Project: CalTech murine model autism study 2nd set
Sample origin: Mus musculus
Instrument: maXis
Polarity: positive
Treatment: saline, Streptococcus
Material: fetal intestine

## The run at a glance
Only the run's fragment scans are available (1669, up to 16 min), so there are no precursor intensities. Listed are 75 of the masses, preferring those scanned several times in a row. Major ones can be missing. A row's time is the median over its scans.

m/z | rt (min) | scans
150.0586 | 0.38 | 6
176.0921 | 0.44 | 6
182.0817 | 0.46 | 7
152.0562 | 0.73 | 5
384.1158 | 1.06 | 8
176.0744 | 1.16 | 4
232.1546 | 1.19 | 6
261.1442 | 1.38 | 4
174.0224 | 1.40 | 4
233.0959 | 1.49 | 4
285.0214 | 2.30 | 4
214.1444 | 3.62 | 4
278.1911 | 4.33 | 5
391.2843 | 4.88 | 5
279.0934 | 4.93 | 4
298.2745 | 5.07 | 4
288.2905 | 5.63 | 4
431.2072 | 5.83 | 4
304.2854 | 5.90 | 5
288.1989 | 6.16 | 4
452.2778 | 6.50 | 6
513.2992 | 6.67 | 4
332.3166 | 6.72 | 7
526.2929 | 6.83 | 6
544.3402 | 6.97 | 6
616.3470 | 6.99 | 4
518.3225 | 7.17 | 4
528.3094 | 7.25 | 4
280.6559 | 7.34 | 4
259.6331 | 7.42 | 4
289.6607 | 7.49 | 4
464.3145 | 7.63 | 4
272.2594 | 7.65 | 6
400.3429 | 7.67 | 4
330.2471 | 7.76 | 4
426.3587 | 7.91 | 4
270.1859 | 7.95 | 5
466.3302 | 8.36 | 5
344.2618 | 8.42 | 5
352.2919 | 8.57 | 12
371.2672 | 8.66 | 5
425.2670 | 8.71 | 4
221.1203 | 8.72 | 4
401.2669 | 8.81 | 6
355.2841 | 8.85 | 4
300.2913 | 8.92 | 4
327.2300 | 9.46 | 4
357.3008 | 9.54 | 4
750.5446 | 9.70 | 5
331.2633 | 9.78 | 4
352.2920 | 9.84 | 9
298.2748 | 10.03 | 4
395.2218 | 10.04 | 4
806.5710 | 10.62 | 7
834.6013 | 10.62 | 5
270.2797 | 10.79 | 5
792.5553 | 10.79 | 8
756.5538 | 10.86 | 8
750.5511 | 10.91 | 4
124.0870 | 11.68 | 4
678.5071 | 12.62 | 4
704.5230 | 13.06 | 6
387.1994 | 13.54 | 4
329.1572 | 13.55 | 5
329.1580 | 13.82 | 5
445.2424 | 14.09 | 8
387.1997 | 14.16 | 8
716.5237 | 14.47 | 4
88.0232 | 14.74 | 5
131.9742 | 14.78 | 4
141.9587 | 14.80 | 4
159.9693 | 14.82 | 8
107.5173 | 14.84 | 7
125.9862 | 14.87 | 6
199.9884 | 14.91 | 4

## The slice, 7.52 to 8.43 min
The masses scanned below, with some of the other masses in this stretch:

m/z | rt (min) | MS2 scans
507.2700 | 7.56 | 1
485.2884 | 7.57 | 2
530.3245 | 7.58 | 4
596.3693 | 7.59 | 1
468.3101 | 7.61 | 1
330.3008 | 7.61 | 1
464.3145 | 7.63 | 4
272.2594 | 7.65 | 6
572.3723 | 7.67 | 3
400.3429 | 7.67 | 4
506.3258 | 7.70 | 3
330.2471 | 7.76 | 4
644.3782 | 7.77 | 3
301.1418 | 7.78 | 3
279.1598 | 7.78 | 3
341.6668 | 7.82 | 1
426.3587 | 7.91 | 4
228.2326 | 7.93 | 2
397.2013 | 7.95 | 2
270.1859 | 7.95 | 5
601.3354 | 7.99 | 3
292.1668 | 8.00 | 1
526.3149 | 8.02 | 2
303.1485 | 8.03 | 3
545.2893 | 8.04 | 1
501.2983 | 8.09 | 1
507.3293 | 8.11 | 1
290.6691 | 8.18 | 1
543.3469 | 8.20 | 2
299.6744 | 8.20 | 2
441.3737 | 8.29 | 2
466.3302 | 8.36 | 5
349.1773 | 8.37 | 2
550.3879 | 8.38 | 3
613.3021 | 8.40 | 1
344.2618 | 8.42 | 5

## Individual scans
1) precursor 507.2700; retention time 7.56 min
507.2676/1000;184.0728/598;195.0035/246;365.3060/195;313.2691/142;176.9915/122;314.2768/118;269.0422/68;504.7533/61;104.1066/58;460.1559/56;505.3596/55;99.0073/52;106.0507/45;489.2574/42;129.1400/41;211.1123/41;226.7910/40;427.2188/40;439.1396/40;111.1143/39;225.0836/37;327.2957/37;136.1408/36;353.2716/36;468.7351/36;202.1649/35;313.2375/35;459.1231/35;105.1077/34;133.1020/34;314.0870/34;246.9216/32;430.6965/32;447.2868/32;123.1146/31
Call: Low-mass fragments fit 133.1020 C10H13+, 104.1066 C5H14NO+, 99.0073 C4H3O3+.

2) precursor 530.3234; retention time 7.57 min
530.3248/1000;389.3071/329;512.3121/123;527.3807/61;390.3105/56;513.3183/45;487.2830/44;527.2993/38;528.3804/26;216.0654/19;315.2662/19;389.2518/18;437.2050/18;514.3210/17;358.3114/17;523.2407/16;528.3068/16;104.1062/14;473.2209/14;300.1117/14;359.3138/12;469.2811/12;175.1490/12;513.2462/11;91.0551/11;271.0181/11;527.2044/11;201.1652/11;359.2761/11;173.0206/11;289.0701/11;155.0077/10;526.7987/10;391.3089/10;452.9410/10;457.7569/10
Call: A weak lead: LPE 22:4, C27H48NO7P, [M+H]+. A better scan would help confirm this. Estimated probability 0.69.
Peak assignments:
- 104.1062 C5H14NO+
- 216.0654 C12H10NO3+
- 358.3114 C24H40NO+
- 487.2830 C25H44O7P+
- 530.3248 C27H49NO7P+ precursor

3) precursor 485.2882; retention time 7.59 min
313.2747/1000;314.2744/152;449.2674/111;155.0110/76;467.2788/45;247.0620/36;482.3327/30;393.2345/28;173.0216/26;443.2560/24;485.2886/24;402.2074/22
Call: Tentative: LPG 16:0 (C22H45O9P, [M+H]+). Compound class: lysophosphatidylglycerol.
Peak assignments:
- 155.0110 C3H8O5P+
- 173.0216 C3H10O6P+
- 313.2747 C19H37O3+
- 449.2674 C22H42O7P+
- 485.2886 C22H46O9P+ precursor

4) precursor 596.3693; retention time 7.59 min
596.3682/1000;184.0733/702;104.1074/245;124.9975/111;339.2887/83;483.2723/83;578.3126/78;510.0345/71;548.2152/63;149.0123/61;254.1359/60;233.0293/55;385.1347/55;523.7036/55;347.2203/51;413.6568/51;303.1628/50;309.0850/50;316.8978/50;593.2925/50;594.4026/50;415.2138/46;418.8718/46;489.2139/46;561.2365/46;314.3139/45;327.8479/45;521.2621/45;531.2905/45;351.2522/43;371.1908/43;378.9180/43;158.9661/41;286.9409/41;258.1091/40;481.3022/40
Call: [M+H]+ of LPC 24:6, C32H54NO7P (rule-based lipid annotation).
Peak assignments:
- 104.1074 C5H14NO+
- 184.0733 C5H15NO4P+
- 339.2887 C21H39O3+
- 351.2522 C21H35O4+
- 596.3682 C32H55NO7P+ precursor

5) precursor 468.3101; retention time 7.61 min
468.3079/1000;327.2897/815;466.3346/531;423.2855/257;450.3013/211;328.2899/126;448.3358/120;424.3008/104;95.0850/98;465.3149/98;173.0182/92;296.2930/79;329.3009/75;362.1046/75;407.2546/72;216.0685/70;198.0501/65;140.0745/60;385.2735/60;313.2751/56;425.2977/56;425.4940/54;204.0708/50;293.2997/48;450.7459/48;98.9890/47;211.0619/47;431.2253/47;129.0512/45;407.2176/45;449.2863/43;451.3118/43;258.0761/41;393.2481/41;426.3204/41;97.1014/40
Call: lysophosphatidylethanolamine; LPE 17:0; C22H46NO7P; [M+H]+.
Peak assignments:
- 95.0850 C7H11+
- 97.1014 C7H13+
- 313.2751 C19H37O3+
- 327.2897 C20H39O3+
- 407.2546 C20H40O6P+
- 468.3079 C22H47NO7P+ precursor

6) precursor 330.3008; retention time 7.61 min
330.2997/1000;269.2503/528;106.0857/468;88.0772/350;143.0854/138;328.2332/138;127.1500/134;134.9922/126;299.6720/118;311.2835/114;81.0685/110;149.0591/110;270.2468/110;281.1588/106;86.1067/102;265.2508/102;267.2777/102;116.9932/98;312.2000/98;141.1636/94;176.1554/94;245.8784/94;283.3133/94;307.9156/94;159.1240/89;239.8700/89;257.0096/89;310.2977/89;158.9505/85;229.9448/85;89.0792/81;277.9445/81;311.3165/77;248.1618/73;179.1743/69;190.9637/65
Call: Tentative composition C19H40NO3+.

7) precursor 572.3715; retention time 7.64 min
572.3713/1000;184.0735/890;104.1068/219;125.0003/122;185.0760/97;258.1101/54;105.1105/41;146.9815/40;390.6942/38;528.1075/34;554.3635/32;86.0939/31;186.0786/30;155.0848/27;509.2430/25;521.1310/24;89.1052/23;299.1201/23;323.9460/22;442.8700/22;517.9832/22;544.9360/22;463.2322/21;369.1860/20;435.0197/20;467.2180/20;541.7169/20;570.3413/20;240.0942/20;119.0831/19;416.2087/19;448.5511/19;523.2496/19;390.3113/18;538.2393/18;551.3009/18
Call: A weak lead: LPC 22:4, C30H54NO7P, [M+H]+. A better scan would help confirm this. Estimated probability 0.69.
Peak assignments:
- 104.1068 C5H14NO+
- 125.0003 C2H6O4P+
- 184.0735 C5H15NO4P+
- 258.1101 C8H21NO6P+
- 572.3713 C30H55NO7P+ precursor

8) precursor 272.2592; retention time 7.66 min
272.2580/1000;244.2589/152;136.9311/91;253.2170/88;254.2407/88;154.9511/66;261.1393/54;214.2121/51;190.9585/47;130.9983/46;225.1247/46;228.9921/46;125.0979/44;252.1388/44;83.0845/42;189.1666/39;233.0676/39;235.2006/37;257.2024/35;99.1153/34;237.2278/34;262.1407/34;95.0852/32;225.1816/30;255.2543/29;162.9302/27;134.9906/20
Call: Tentative composition C16H34NO2+.

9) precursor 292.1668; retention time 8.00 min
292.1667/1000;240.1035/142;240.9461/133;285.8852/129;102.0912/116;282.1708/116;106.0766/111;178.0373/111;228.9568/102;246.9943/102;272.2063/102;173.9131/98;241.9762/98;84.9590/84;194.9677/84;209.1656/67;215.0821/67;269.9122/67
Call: Tentative composition C18H23NNaO+. Another ion of the same compound would help confirm this.

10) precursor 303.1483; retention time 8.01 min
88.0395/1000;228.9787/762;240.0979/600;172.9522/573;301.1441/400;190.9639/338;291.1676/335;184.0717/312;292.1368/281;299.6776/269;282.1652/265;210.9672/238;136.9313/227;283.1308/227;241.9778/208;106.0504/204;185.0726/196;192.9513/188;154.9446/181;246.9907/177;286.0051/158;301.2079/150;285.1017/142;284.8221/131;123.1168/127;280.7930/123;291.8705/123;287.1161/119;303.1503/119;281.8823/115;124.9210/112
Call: Low-mass fragments fit 123.1168 C9H15+, 106.0504 C3H8NO3+, 88.0395 C3H6NO2+.

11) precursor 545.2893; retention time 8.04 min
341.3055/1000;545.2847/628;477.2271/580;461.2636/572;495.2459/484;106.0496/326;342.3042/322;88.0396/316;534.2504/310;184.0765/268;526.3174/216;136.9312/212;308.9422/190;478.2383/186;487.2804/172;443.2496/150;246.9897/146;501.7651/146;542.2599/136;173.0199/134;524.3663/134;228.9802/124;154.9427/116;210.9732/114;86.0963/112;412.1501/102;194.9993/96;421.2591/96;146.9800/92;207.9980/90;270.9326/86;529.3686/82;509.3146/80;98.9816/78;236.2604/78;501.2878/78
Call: Precursor loses C5H8 to 477.2271. Low-mass fragments fit 106.0496 C3H8NO3+, 88.0396 C3H6NO2+, 86.0963 C5H12N+.

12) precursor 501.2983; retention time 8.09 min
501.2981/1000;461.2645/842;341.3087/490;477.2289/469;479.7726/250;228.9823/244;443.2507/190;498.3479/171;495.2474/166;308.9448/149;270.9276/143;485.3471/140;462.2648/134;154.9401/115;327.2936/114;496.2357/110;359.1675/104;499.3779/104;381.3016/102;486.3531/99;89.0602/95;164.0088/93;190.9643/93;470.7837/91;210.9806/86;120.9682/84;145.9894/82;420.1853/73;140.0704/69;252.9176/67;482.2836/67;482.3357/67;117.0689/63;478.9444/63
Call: Low-mass fragments fit 140.0704 C7H10NO2+, 89.0602 C4H9O2+.

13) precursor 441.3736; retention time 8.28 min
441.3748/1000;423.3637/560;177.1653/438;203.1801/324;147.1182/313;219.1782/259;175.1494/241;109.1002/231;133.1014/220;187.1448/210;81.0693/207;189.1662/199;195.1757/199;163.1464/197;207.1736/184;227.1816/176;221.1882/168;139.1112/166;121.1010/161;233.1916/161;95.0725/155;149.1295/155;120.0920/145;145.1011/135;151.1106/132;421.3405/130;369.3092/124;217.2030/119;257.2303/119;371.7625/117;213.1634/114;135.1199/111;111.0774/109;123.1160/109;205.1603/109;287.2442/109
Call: Ion formula C30H49O2+; adduct and structure open.

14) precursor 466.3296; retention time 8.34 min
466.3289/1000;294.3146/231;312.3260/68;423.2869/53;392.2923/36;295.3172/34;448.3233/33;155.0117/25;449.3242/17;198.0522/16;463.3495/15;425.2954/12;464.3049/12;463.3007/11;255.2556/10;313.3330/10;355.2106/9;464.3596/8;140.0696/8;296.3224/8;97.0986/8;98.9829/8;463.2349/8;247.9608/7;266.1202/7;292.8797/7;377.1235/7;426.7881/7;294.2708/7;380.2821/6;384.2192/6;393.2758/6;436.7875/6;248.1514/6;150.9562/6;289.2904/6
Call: Ion formula C23H49NO6P+; adduct and structure open.

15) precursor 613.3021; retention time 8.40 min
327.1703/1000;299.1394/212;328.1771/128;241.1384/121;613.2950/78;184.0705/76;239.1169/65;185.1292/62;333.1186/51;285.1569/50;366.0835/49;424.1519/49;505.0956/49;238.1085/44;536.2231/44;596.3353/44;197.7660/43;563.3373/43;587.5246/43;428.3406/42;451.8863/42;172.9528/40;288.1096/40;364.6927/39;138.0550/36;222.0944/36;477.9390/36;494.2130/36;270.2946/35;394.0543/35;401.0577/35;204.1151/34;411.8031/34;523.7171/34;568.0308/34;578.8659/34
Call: Likely formula C35H40N4O6 ([M+H]+, ion C35H41N4O6+). Estimated probability 0.76. Likely class: Tetrapyrroles and derivatives. A better scan would help confirm this.
Structure candidates for C35H40N4O6 [M+H]+, most likely first:
- C=CC1=C(C)C(=C(C)c2[nH]c(C(C)c3[nH]c(C=C4NC(=O)C(C)=C4C=C)c(C)c3CCC(=O)O)c(CCC(=O)O)c2C)NC1=O: 0.12
- something else: 0.88
Peak assignments:
- 185.1292 C9H17N2O2+
- 238.1085 C12H16NO4+
- 285.1569 C12H21N4O4+
- 299.1394 C17H19N2O3+
- 327.1703 C19H23N2O3+
- 328.1771 C16H26NO6+
- 333.1186 C15H17N4O5+
- 424.1519 C22H22N3O6+

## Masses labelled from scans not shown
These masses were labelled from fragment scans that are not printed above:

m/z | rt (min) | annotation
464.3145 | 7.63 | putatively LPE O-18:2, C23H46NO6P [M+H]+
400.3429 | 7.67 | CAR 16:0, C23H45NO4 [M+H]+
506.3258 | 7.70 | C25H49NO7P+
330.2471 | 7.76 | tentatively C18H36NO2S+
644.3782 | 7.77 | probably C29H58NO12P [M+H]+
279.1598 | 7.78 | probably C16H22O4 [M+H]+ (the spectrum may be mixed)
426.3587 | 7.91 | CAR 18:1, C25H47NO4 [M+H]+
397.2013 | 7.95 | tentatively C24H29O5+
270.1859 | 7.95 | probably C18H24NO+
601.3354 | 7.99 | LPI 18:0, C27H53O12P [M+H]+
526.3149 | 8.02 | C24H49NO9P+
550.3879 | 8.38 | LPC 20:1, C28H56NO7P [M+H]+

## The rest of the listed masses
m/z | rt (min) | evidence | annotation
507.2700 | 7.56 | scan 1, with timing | probably [M+Na]+ of the molecule that gives 485.2884 (tentatively LPG 16:0 or an isomer)
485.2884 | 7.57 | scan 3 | tentatively LPG 16:0 or an isomer, C22H45O9P [M+H]+
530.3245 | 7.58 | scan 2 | tentatively LPE 22:4, C27H48NO7P [M+H]+
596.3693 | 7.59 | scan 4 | LPC 24:6, C32H54NO7P [M+H]+
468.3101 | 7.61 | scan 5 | LPE 17:0, C22H46NO7P [M+H]+
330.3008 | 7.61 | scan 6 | tentatively C19H40NO3+
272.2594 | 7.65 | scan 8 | tentatively C16H34NO2+
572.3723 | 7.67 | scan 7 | tentatively LPC 22:4, C30H54NO7P [M+H]+
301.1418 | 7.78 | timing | probably [M+Na]+ of the molecule that gives 279.1598 (C16H22O4)
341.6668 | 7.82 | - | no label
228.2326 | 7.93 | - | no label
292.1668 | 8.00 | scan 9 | tentatively C18H23NNaO+
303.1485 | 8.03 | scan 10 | no label
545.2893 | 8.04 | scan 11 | no label
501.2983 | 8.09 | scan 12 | no label
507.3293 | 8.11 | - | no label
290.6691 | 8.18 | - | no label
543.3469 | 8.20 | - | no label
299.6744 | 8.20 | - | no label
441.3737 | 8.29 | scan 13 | probably C30H49O2+
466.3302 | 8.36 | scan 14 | probably C23H49NO6P+
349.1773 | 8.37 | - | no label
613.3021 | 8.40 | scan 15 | probably C35H40N4O6 [M+H]+
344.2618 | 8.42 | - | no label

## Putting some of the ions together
- At 7.57 min, 2 masses probably come from one molecule, tentatively LPG 16:0 or an isomer (C22H45O9P): 485.2884 [M+H]+ and 507.2700 [M+Na]+.
- At 7.78 min, 2 masses probably come from one molecule, C16H22O4: 279.1598 [M+H]+ and 301.1418 [M+Na]+.